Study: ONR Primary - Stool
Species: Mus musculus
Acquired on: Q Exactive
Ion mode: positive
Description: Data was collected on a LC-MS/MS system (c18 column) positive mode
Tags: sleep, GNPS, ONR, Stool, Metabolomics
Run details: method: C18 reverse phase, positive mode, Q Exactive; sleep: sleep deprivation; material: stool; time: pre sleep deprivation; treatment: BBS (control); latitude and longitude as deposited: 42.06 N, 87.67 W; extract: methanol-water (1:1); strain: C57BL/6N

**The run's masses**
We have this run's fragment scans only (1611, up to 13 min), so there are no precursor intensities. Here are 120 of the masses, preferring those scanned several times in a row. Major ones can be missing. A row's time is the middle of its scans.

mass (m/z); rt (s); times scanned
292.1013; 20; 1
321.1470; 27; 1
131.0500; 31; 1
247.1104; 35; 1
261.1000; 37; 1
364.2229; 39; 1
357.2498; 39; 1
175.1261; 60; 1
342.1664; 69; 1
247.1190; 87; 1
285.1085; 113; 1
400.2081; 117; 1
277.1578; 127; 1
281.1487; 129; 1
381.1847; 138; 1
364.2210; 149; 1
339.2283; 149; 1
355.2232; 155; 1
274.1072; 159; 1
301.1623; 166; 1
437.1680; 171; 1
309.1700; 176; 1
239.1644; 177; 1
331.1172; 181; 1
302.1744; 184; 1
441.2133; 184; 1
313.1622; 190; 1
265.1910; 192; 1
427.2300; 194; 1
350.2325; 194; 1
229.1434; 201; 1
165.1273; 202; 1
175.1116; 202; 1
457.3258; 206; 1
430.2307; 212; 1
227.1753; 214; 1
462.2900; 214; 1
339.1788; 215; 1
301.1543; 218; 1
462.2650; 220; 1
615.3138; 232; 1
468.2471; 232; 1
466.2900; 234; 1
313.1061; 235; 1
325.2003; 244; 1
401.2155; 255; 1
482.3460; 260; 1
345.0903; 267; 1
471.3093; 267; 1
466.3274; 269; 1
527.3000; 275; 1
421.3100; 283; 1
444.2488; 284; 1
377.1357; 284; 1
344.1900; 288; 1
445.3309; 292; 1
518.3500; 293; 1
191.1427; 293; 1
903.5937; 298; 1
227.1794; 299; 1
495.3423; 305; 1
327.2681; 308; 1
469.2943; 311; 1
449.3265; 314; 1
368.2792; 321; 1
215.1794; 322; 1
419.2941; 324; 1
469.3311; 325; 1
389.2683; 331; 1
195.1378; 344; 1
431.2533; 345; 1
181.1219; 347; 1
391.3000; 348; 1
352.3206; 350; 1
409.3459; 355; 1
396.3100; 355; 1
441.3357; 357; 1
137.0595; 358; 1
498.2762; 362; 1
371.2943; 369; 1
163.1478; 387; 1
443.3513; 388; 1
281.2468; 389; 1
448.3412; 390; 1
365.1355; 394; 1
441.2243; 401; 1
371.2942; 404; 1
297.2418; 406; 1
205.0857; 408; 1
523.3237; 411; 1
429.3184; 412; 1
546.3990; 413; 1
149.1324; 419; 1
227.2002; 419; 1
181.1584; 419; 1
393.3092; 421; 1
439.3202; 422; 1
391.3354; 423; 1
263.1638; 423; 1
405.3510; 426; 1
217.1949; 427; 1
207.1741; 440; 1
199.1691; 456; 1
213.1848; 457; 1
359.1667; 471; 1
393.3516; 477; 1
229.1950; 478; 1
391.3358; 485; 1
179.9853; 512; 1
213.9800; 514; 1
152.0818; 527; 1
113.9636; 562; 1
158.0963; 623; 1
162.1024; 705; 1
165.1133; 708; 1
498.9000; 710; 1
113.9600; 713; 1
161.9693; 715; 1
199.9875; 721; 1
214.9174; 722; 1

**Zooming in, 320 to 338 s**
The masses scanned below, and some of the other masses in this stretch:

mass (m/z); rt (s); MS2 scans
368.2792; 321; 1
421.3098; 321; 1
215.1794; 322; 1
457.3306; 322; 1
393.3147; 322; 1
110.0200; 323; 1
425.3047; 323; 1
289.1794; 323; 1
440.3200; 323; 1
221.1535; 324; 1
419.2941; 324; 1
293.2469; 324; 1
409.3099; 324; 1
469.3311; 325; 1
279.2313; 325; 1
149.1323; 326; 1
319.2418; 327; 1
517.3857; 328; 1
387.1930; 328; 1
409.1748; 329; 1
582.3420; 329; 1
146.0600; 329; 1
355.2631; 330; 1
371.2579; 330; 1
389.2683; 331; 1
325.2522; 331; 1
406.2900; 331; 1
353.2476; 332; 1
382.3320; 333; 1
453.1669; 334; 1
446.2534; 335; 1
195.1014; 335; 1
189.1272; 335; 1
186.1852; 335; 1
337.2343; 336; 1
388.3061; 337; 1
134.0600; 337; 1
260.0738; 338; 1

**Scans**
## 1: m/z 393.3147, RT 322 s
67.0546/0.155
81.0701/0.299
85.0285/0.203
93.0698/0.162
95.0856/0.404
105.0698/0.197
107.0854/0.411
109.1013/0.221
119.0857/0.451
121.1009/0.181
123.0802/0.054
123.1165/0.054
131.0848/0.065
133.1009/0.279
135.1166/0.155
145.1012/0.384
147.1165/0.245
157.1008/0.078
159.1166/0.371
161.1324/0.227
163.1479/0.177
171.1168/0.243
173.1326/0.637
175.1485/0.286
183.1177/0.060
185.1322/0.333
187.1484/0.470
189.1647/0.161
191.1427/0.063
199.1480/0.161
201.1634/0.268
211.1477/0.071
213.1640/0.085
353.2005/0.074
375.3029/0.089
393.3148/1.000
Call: The ion is C28H41O+.
Assigned peaks:
  m/z 393.3148 C28H41O+ precursor
  m/z 375.3029 C28H39+ (H2O lost)
  m/z 213.1640 C16H21+
  m/z 211.1477 C16H19+
  m/z 201.1634 C15H21+
  m/z 199.1480 C15H19+
  m/z 191.1427 C13H19O+
  m/z 187.1484 C14H19+
  m/z 185.1322 C14H17+
  m/z 183.1177 C14H15+
  m/z 175.1485 C13H19+
  m/z 173.1326 C13H17+
  m/z 171.1168 C13H15+
  m/z 163.1479 C12H19+
  m/z 161.1324 C12H17+
  m/z 159.1166 C12H15+
  m/z 157.1008 C12H13+
  m/z 147.1165 C11H15+
  m/z 145.1012 C11H13+
  m/z 135.1166 C10H15+
  m/z 133.1009 C10H13+
  m/z 131.0848 C10H11+
  m/z 123.1165 C9H15+
  m/z 123.0802 C8H11O+
  m/z 121.1009 C9H13+
  m/z 119.0857 C9H11+
  m/z 109.1013 C8H13+
  m/z 107.0854 C8H11+
  m/z 105.0698 C8H9+
  m/z 95.0856 C7H11+
  m/z 93.0698 C7H9+
  m/z 81.0701 C6H9+
  m/z 67.0546 C5H7+

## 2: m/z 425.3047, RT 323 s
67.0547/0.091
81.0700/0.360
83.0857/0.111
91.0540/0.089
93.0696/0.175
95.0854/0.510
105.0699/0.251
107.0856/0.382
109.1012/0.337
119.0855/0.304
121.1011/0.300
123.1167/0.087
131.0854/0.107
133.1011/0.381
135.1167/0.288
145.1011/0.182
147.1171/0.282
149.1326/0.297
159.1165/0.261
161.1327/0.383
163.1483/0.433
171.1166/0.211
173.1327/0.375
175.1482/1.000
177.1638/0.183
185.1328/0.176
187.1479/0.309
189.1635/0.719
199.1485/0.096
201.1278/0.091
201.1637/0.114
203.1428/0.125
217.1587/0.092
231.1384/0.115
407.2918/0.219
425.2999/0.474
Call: The ion is C28H41O3+.
Assigned peaks:
  m/z 425.2999 C28H41O3+ precursor
  m/z 231.1384 C15H19O2+
  m/z 217.1587 C15H21O+
  m/z 203.1428 C14H19O+
  m/z 201.1637 C15H21+
  m/z 201.1278 C14H17O+
  m/z 199.1485 C15H19+
  m/z 189.1635 C14H21+
  m/z 187.1479 C14H19+
  m/z 185.1328 C14H17+
  m/z 177.1638 C13H21+
  m/z 175.1482 C13H19+
  m/z 173.1327 C13H17+
  m/z 171.1166 C13H15+
  m/z 163.1483 C12H19+
  m/z 161.1327 C12H17+
  m/z 159.1165 C12H15+
  m/z 149.1326 C11H17+
  m/z 147.1171 C11H15+
  m/z 145.1011 C11H13+
  m/z 135.1167 C10H15+
  m/z 133.1011 C10H13+
  m/z 131.0854 C10H11+
  m/z 123.1167 C9H15+
  m/z 121.1011 C9H13+
  m/z 119.0855 C9H11+
  m/z 109.1012 C8H13+
  m/z 107.0856 C8H11+
  m/z 105.0699 C8H9+
  m/z 95.0854 C7H11+
  m/z 93.0696 C7H9+
  m/z 91.0540 C7H7+
  m/z 83.0857 C6H11+
  m/z 81.0700 C6H9+
  m/z 67.0547 C5H7+

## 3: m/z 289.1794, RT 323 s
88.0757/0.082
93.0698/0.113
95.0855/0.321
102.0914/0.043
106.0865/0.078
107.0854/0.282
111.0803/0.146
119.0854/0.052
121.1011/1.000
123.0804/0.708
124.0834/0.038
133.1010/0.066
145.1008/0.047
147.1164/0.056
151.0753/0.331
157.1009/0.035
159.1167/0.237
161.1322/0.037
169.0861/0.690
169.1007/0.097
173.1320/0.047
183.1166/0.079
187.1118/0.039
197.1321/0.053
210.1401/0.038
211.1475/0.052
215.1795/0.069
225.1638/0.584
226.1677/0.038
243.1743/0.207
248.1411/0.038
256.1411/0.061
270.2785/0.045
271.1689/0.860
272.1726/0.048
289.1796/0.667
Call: The ion is C18H25O3+.
Assigned peaks:
  m/z 289.1796 C18H25O3+ precursor
  m/z 271.1689 C18H23O2+ (H2O lost)
  m/z 243.1743 C17H23O+ (CH2O2 lost)
  m/z 225.1638 C17H21+ (CH2O2 + H2O lost)
  m/z 215.1795 C16H23+ (C2H2O3 lost)
  m/z 211.1475 C16H19+ (C2H6O3 lost)
  m/z 197.1321 C15H17+ (C3H8O3 lost)
  m/z 183.1166 C14H15+
  m/z 173.1320 C13H17+
  m/z 169.1007 C13H13+
  m/z 169.0861 C9H13O3+
  m/z 159.1167 C12H15+
  m/z 151.0753 C9H11O2+
  m/z 147.1164 C11H15+
  m/z 145.1008 C11H13+
  m/z 133.1010 C10H13+
  m/z 123.0804 C8H11O+
  m/z 121.1011 C9H13+
  m/z 119.0854 C9H11+
  m/z 111.0803 C7H11O+
  m/z 107.0854 C8H11+
  m/z 95.0855 C7H11+
  m/z 93.0698 C7H9+

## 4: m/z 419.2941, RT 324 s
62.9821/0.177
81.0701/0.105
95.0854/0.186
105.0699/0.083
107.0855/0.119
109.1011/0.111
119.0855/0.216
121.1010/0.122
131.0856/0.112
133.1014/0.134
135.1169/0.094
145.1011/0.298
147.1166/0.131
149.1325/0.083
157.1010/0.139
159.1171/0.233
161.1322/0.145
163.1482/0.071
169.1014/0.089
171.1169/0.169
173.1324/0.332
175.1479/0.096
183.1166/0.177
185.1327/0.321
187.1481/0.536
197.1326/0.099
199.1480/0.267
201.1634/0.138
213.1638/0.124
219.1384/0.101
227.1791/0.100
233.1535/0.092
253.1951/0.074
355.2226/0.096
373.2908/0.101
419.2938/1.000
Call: The ion is C29H39O2+.
Assigned peaks:
  m/z 419.2938 C29H39O2+ precursor
  m/z 253.1951 C19H25+
  m/z 233.1535 C15H21O2+
  m/z 227.1791 C17H23+
  m/z 219.1384 C14H19O2+
  m/z 213.1638 C16H21+
  m/z 201.1634 C15H21+
  m/z 199.1480 C15H19+
  m/z 197.1326 C15H17+
  m/z 187.1481 C14H19+
  m/z 185.1327 C14H17+
  m/z 183.1166 C14H15+
  m/z 175.1479 C13H19+
  m/z 173.1324 C13H17+
  m/z 171.1169 C13H15+
  m/z 169.1014 C13H13+
  m/z 163.1482 C12H19+
  m/z 161.1322 C12H17+
  m/z 159.1171 C12H15+
  m/z 157.1010 C12H13+
  m/z 149.1325 C11H17+
  m/z 147.1166 C11H15+
  m/z 145.1011 C11H13+
  m/z 135.1169 C10H15+
  m/z 133.1014 C10H13+
  m/z 131.0856 C10H11+
  m/z 121.1010 C9H13+
  m/z 119.0855 C9H11+
  m/z 109.1011 C8H13+
  m/z 107.0855 C8H11+
  m/z 105.0699 C8H9+
  m/z 95.0854 C7H11+
  m/z 81.0701 C6H9+

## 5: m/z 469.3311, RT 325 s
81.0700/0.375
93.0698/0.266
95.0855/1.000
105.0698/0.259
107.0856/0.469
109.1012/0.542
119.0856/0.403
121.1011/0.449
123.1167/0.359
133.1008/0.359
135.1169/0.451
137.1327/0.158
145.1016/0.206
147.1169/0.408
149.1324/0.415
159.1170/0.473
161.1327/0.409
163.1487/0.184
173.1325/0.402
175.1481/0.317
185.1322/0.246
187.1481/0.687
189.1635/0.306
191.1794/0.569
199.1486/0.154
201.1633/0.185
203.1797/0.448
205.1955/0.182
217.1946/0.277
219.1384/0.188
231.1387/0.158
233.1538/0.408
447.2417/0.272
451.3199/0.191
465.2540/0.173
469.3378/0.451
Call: The ion is C30H45O4+. Likely class: Prenol lipids.
Assigned peaks:
  m/z 451.3199 C30H43O3+ (H2O lost)
  m/z 233.1538 C15H21O2+
  m/z 231.1387 C15H19O2+
  m/z 219.1384 C14H19O2+
  m/z 217.1946 C16H25+
  m/z 205.1955 C15H25+
  m/z 203.1797 C15H23+
  m/z 201.1633 C15H21+
  m/z 199.1486 C15H19+
  m/z 191.1794 C14H23+
  m/z 189.1635 C14H21+
  m/z 187.1481 C14H19+
  m/z 185.1322 C14H17+
  m/z 175.1481 C13H19+
  m/z 173.1325 C13H17+
  m/z 163.1487 C12H19+
  m/z 161.1327 C12H17+
  m/z 159.1170 C12H15+
  m/z 149.1324 C11H17+
  m/z 147.1169 C11H15+
  m/z 145.1016 C11H13+
  m/z 137.1327 C10H17+
  m/z 135.1169 C10H15+
  m/z 133.1008 C10H13+
  m/z 123.1167 C9H15+
  m/z 121.1011 C9H13+
  m/z 119.0856 C9H11+
  m/z 109.1012 C8H13+
  m/z 107.0856 C8H11+
  m/z 105.0698 C8H9+
  m/z 95.0855 C7H11+
  m/z 93.0698 C7H9+
  m/z 81.0700 C6H9+

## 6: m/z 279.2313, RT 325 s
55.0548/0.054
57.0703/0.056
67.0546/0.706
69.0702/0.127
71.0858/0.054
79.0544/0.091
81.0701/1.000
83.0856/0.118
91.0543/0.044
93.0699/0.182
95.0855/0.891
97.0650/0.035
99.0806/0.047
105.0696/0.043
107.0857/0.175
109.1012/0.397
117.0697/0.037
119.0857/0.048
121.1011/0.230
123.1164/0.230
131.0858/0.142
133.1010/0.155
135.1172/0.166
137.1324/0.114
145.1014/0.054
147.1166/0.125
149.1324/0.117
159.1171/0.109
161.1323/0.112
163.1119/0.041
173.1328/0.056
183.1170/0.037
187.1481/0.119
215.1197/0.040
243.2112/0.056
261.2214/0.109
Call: The ion is C18H31O2+. Likely class: Fatty Acyls.
Assigned peaks:
  m/z 261.2214 C18H29O+ (H2O lost)
  m/z 243.2112 C18H27+ (2 H2O lost)
  m/z 163.1119 C11H15O+
  m/z 161.1323 C12H17+
  m/z 149.1324 C11H17+
  m/z 147.1166 C11H15+
  m/z 145.1014 C11H13+
  m/z 137.1324 C10H17+
  m/z 135.1172 C10H15+
  m/z 133.1010 C10H13+
  m/z 131.0858 C10H11+
  m/z 123.1164 C9H15+
  m/z 121.1011 C9H13+
  m/z 119.0857 C9H11+
  m/z 109.1012 C8H13+
  m/z 107.0857 C8H11+
  m/z 105.0696 C8H9+
  m/z 99.0806 C6H11O+
  m/z 95.0855 C7H11+
  m/z 93.0699 C7H9+
  m/z 91.0543 C7H7+
  m/z 83.0856 C6H11+
  m/z 81.0701 C6H9+
  m/z 79.0544 C6H7+
  m/z 71.0858 C5H11+
  m/z 69.0702 C5H9+
  m/z 67.0546 C5H7+
  m/z 57.0703 C4H9+
  m/z 55.0548 C4H7+

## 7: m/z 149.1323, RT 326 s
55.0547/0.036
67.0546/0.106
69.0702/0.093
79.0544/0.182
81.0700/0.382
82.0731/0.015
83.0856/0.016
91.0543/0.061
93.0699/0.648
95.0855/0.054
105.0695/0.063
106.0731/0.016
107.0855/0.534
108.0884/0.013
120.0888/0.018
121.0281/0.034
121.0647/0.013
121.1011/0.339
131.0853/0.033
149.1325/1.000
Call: The ion is C11H17+.
Assigned peaks:
  m/z 149.1325 C11H17+ precursor
  m/z 121.1011 C9H13+ (C2H4 lost)
  m/z 107.0855 C8H11+ (C3H6 lost)
  m/z 105.0695 C8H9+ (C3H8 lost)
  m/z 95.0855 C7H11+ (C4H6 lost)
  m/z 93.0699 C7H9+ (C4H8 lost)
  m/z 91.0543 C7H7+ (C4H10 lost)
  m/z 81.0700 C6H9+ (C5H8 lost)
  m/z 79.0544 C6H7+ (C5H10 lost)
  m/z 69.0702 C5H9+ (C6H8 lost)
  m/z 67.0546 C5H7+ (C6H10 lost)
  m/z 55.0547 C4H7+ (C7H10 lost)

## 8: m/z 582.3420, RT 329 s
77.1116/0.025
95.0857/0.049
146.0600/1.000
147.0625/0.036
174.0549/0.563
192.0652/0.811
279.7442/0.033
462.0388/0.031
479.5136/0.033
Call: C34H48NO7+; most likely C34H47NO7 as [M+H]+. No structure assigned. Likely class: Steroids and steroid derivatives.
Possible structures for C34H47NO7 [M+H]+ (probability):
  CC(CCC(=O)O)C1CCC2C3C(O)CC4CC(OC(=O)CC5C(=O)Nc6ccccc65)CCC4(C)C3CC(O)C12C (in silico), p=0.17
  other, p=0.83
Assigned peaks:
  m/z 192.0652 C10H10NO3+
  m/z 174.0549 C10H8NO2+
  m/z 146.0600 C9H8NO+
  m/z 95.0857 C7H11+

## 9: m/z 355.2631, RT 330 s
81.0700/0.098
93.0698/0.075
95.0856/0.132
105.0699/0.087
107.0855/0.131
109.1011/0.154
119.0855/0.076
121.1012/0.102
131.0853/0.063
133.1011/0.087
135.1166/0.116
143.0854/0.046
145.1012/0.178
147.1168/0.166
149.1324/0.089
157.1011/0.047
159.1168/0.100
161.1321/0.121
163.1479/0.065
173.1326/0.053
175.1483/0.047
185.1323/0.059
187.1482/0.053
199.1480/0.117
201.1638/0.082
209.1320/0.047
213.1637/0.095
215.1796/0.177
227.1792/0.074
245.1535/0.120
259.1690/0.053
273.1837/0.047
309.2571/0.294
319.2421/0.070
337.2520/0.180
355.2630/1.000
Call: [M+H-2H2O]+ of 12-Ketolithocholic acid (C24H38O4); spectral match. C12CCC3CC(O)CCC3(C)C1CC(=O)C1(C)C(C(C)CCC(=O)O)CCC21. Class: Lipids and lipid-like molecules > Steroids and steroid derivatives.
Assigned peaks:
  m/z 355.2630 C24H35O2+ precursor
  m/z 337.2520 C24H33O+ (H2O lost)
  m/z 319.2421 C24H31+ (2 H2O lost)
  m/z 309.2571 C23H33+ (CH2O2 lost)
  m/z 273.1837 C18H25O2+ (C6H10 lost)
  m/z 259.1690 C17H23O2+ (C7H12 lost)
  m/z 245.1535 C16H21O2+
  m/z 227.1792 C17H23+
  m/z 215.1796 C16H23+
  m/z 213.1637 C16H21+
  m/z 209.1320 C16H17+
  m/z 201.1638 C15H21+
  m/z 199.1480 C15H19+
  m/z 187.1482 C14H19+
  m/z 185.1323 C14H17+
  m/z 175.1483 C13H19+
  m/z 173.1326 C13H17+
  m/z 163.1479 C12H19+
  m/z 161.1321 C12H17+
  m/z 159.1168 C12H15+
  m/z 157.1011 C12H13+
  m/z 149.1324 C11H17+
  m/z 147.1168 C11H15+
  m/z 145.1012 C11H13+
  m/z 143.0854 C11H11+
  m/z 135.1166 C10H15+
  m/z 133.1011 C10H13+
  m/z 131.0853 C10H11+
  m/z 121.1012 C9H13+
  m/z 119.0855 C9H11+
  m/z 109.1011 C8H13+
  m/z 107.0855 C8H11+
  m/z 105.0699 C8H9+
  m/z 95.0856 C7H11+

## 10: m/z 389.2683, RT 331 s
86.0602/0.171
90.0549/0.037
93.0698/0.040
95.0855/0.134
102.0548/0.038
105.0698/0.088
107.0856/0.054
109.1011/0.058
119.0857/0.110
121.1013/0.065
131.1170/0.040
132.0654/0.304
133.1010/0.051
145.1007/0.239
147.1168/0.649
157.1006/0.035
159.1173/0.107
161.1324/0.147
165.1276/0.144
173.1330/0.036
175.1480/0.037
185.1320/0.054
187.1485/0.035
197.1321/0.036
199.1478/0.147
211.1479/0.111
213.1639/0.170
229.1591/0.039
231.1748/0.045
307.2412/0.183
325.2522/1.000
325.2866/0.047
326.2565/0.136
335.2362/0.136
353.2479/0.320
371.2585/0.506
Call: [M+H]+ of C24H36O4; best candidate, uncertain: 3,12-Diketocholanic acid, CC(CCC(=O)O)C1CCC2C3CCC4CC(=O)CCC4(C)C3CC(=O)C12C. Likely class: Steroids and steroid derivatives.
Possible structures for C24H36O4 [M+H]+ (probability):
  3,12-Diketocholanic acid, CC(CCC(=O)O)C1CCC2C3CCC4CC(=O)CCC4(C)C3CC(=O)C12C, p=0.50
  3,7-Diketocholanic acid, CC(CCC(=O)O)C1CCC2C3C(=O)CC4CC(=O)CCC4(C)C3CCC12C, p=0.04
  other, p=0.46
Assigned peaks:
  m/z 371.2585 C24H35O3+ (H2O lost)
  m/z 353.2479 C24H33O2+ (2 H2O lost)
  m/z 335.2362 C24H31O+ (3 H2O lost)
  m/z 325.2522 C23H33O+ (CH2O2 + H2O lost)
  m/z 307.2412 C23H31+
  m/z 231.1748 C16H23O+
  m/z 213.1639 C16H21+
  m/z 211.1479 C16H19+
  m/z 199.1478 C15H19+
  m/z 185.1320 C14H17+
  m/z 165.1276 C11H17O+
  m/z 161.1324 C12H17+
  m/z 159.1173 C12H15+
  m/z 147.1168 C11H15+
  m/z 145.1007 C11H13+
  m/z 133.1010 C10H13+
  m/z 121.1013 C9H13+
  m/z 119.0857 C9H11+
  m/z 109.1011 C8H13+
  m/z 107.0856 C8H11+
  m/z 105.0698 C8H9+
  m/z 95.0855 C7H11+

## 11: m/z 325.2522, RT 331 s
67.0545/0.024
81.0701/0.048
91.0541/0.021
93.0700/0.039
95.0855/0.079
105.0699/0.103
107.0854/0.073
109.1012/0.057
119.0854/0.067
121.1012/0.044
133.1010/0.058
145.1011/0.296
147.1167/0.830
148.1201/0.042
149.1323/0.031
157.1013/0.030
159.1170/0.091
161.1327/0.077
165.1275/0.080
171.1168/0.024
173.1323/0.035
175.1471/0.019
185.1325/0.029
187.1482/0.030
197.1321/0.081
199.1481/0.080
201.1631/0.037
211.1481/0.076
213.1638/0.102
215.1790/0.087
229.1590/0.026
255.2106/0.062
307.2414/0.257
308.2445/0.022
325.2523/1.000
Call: The ion is C23H33O+.
Assigned peaks:
  m/z 325.2523 C23H33O+ precursor
  m/z 307.2414 C23H31+ (H2O lost)
  m/z 255.2106 C19H27+ (C4H6O lost)
  m/z 215.1790 C16H23+
  m/z 213.1638 C16H21+
  m/z 211.1481 C16H19+
  m/z 201.1631 C15H21+
  m/z 199.1481 C15H19+
  m/z 197.1321 C15H17+
  m/z 173.1323 C13H17+
  m/z 165.1275 C11H17O+
  m/z 161.1327 C12H17+
  m/z 159.1170 C12H15+
  m/z 147.1167 C11H15+
  m/z 145.1011 C11H13+
  m/z 133.1010 C10H13+
  m/z 121.1012 C9H13+
  m/z 119.0854 C9H11+
  m/z 109.1012 C8H13+
  m/z 107.0854 C8H11+
  m/z 105.0699 C8H9+
  m/z 95.0855 C7H11+
  m/z 93.0700 C7H9+
  m/z 81.0701 C6H9+

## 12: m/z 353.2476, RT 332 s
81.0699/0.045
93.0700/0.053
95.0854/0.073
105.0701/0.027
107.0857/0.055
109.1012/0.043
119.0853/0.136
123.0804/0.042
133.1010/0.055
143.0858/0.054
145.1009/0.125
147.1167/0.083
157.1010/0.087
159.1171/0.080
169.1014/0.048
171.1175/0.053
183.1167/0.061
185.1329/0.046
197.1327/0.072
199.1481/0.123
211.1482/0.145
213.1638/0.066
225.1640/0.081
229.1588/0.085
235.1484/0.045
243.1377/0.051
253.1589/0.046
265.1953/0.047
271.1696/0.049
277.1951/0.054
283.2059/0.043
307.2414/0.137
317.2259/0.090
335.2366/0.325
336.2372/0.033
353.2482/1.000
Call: Comes out with scan 10, and together they fit one molecule, C24H36O4, as [M+H]+ there and [M+H-2H2O]+ here. That would make the ion C24H33O2+.
Assigned peaks:
  m/z 353.2482 C24H33O2+ precursor
  m/z 335.2366 C24H31O+ (H2O lost)
  m/z 317.2259 C24H29+ (2 H2O lost)
  m/z 307.2414 C23H31+ (CH2O2 lost)
  m/z 283.2059 C20H27O+ (C4H6O lost)
  m/z 277.1951 C21H25+ (C3H8O2 lost)
  m/z 271.1696 C18H23O2+ (C6H10 lost)
  m/z 265.1953 C20H25+ (C4H8O2 lost)
  m/z 253.1589 C18H21O+
  m/z 243.1377 C16H19O2+
  m/z 235.1484 C18H19+
  m/z 229.1588 C16H21O+
  m/z 225.1640 C17H21+
  m/z 213.1638 C16H21+
  m/z 211.1482 C16H19+
  m/z 199.1481 C15H19+
  m/z 197.1327 C15H17+
  m/z 185.1329 C14H17+
  m/z 183.1167 C14H15+
  m/z 171.1175 C13H15+
  m/z 169.1014 C13H13+
  m/z 159.1171 C12H15+
  m/z 157.1010 C12H13+
  m/z 147.1167 C11H15+
  m/z 145.1009 C11H13+
  m/z 143.0858 C11H11+
  m/z 133.1010 C10H13+
  m/z 123.0804 C8H11O+
  m/z 119.0853 C9H11+
  m/z 109.1012 C8H13+
  m/z 107.0857 C8H11+
  m/z 105.0701 C8H9+
  m/z 95.0854 C7H11+
  m/z 93.0700 C7H9+
  m/z 81.0699 C6H9+

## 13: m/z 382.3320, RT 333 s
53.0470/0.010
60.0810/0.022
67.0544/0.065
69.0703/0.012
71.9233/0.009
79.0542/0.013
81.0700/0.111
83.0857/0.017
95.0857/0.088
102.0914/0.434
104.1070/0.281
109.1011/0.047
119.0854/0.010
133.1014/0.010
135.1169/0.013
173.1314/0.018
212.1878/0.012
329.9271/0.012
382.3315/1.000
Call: The ion is C23H44NO3+. Likely class: Fatty Acyls.
Assigned peaks:
  m/z 382.3315 C23H44NO3+ precursor
  m/z 173.1314 C13H17+
  m/z 109.1011 C8H13+
  m/z 104.1070 C5H14NO+
  m/z 102.0914 C5H12NO+
  m/z 95.0857 C7H11+
  m/z 81.0700 C6H9+
  m/z 67.0544 C5H7+
  m/z 60.0810 C3H10N+

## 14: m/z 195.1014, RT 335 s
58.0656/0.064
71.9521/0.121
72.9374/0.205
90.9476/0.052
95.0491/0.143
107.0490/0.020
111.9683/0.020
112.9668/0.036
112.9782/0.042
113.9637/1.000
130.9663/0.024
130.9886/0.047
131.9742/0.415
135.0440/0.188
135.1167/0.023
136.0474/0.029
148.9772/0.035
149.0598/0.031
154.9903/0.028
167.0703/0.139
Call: C11H15O3+; most likely C11H14O3 as [M+H]+. No structure assigned. Much of the strong signal is not assigned to this ion.

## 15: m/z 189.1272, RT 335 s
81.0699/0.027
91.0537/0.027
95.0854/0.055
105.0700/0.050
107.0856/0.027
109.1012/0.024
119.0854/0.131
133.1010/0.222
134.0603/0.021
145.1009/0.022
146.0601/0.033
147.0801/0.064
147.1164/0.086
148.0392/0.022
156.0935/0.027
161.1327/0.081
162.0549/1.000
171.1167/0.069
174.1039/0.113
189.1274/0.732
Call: The ion is C13H17O+.

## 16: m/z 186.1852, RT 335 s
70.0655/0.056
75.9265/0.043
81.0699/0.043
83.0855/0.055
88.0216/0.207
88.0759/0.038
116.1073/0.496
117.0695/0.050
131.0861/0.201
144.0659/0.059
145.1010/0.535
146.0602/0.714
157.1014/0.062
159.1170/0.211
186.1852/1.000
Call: The ion is C11H24NO+. A better scan would help confirm this. Much of the strong signal is not assigned to this ion.

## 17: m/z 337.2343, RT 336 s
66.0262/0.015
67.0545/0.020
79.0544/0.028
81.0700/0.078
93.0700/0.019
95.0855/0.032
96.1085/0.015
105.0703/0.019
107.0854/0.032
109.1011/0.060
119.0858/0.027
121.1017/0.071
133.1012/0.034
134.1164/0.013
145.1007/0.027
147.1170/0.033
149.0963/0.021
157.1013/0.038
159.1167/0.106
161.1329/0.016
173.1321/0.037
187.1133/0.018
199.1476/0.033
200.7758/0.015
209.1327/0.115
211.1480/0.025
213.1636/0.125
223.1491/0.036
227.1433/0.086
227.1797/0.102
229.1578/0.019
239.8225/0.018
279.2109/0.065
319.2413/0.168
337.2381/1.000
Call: Best ion formula, uncertain: C20H33O4+.
Assigned peaks:
  m/z 337.2381 C20H33O4+ precursor
  m/z 227.1797 C17H23+
  m/z 173.1321 C13H17+
  m/z 161.1329 C12H17+
  m/z 159.1167 C12H15+
  m/z 157.1013 C12H13+
  m/z 149.0963 C10H13O+
  m/z 147.1170 C11H15+
  m/z 145.1007 C11H13+
  m/z 133.1012 C10H13+
  m/z 121.1017 C9H13+
  m/z 119.0858 C9H11+
  m/z 109.1011 C8H13+
  m/z 107.0854 C8H11+
  m/z 105.0703 C8H9+
  m/z 95.0855 C7H11+
  m/z 93.0700 C7H9+
  m/z 81.0700 C6H9+
  m/z 79.0544 C6H7+
  m/z 67.0545 C5H7+

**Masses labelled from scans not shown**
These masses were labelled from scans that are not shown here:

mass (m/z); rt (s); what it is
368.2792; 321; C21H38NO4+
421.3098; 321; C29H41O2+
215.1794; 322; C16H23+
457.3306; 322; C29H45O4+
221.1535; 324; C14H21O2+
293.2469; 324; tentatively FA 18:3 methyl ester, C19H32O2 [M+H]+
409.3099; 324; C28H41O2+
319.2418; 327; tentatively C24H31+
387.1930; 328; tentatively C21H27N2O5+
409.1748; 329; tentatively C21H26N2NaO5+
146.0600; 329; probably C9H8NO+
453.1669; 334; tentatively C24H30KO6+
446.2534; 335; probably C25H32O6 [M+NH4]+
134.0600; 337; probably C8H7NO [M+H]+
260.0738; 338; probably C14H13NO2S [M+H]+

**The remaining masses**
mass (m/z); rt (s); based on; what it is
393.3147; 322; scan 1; C28H41O+
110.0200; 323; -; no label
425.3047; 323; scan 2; C28H41O3+
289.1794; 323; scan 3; C18H25O3+
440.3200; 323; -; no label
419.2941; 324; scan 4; C29H39O2+
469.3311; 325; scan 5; C30H45O4+
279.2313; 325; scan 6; C18H31O2+
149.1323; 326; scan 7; C11H17+
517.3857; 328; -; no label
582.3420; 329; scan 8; probably C34H47NO7 [M+H]+
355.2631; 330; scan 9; putatively 12-Ketolithocholic acid, C24H38O4 [M+H-2H2O]+
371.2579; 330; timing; probably [M+H-H2O]+ of the molecule that gives 389.2683 (tentatively 3,12-Diketocholanic acid)
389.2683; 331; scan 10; tentatively 3,12-Diketocholanic acid, C24H36O4 [M+H]+
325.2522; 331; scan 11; C23H33O+
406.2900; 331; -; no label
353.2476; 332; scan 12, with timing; probably [M+H-2H2O]+ of the molecule that gives 389.2683 (tentatively 3,12-Diketocholanic acid)
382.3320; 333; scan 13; C23H44NO3+
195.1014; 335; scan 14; probably C11H14O3 [M+H]+ (the spectrum may be mixed)
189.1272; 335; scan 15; probably C13H17O+
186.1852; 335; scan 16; probably C11H24NO+ (the spectrum may be mixed)
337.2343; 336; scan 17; tentatively C20H33O4+
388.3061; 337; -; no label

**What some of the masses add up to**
- At 331 s, 3 masses probably come from one molecule, tentatively 3,12-Diketocholanic acid (C24H36O4): 389.2683 [M+H]+, 371.2579 [M+H-H2O]+ and 353.2476 [M+H-2H2O]+.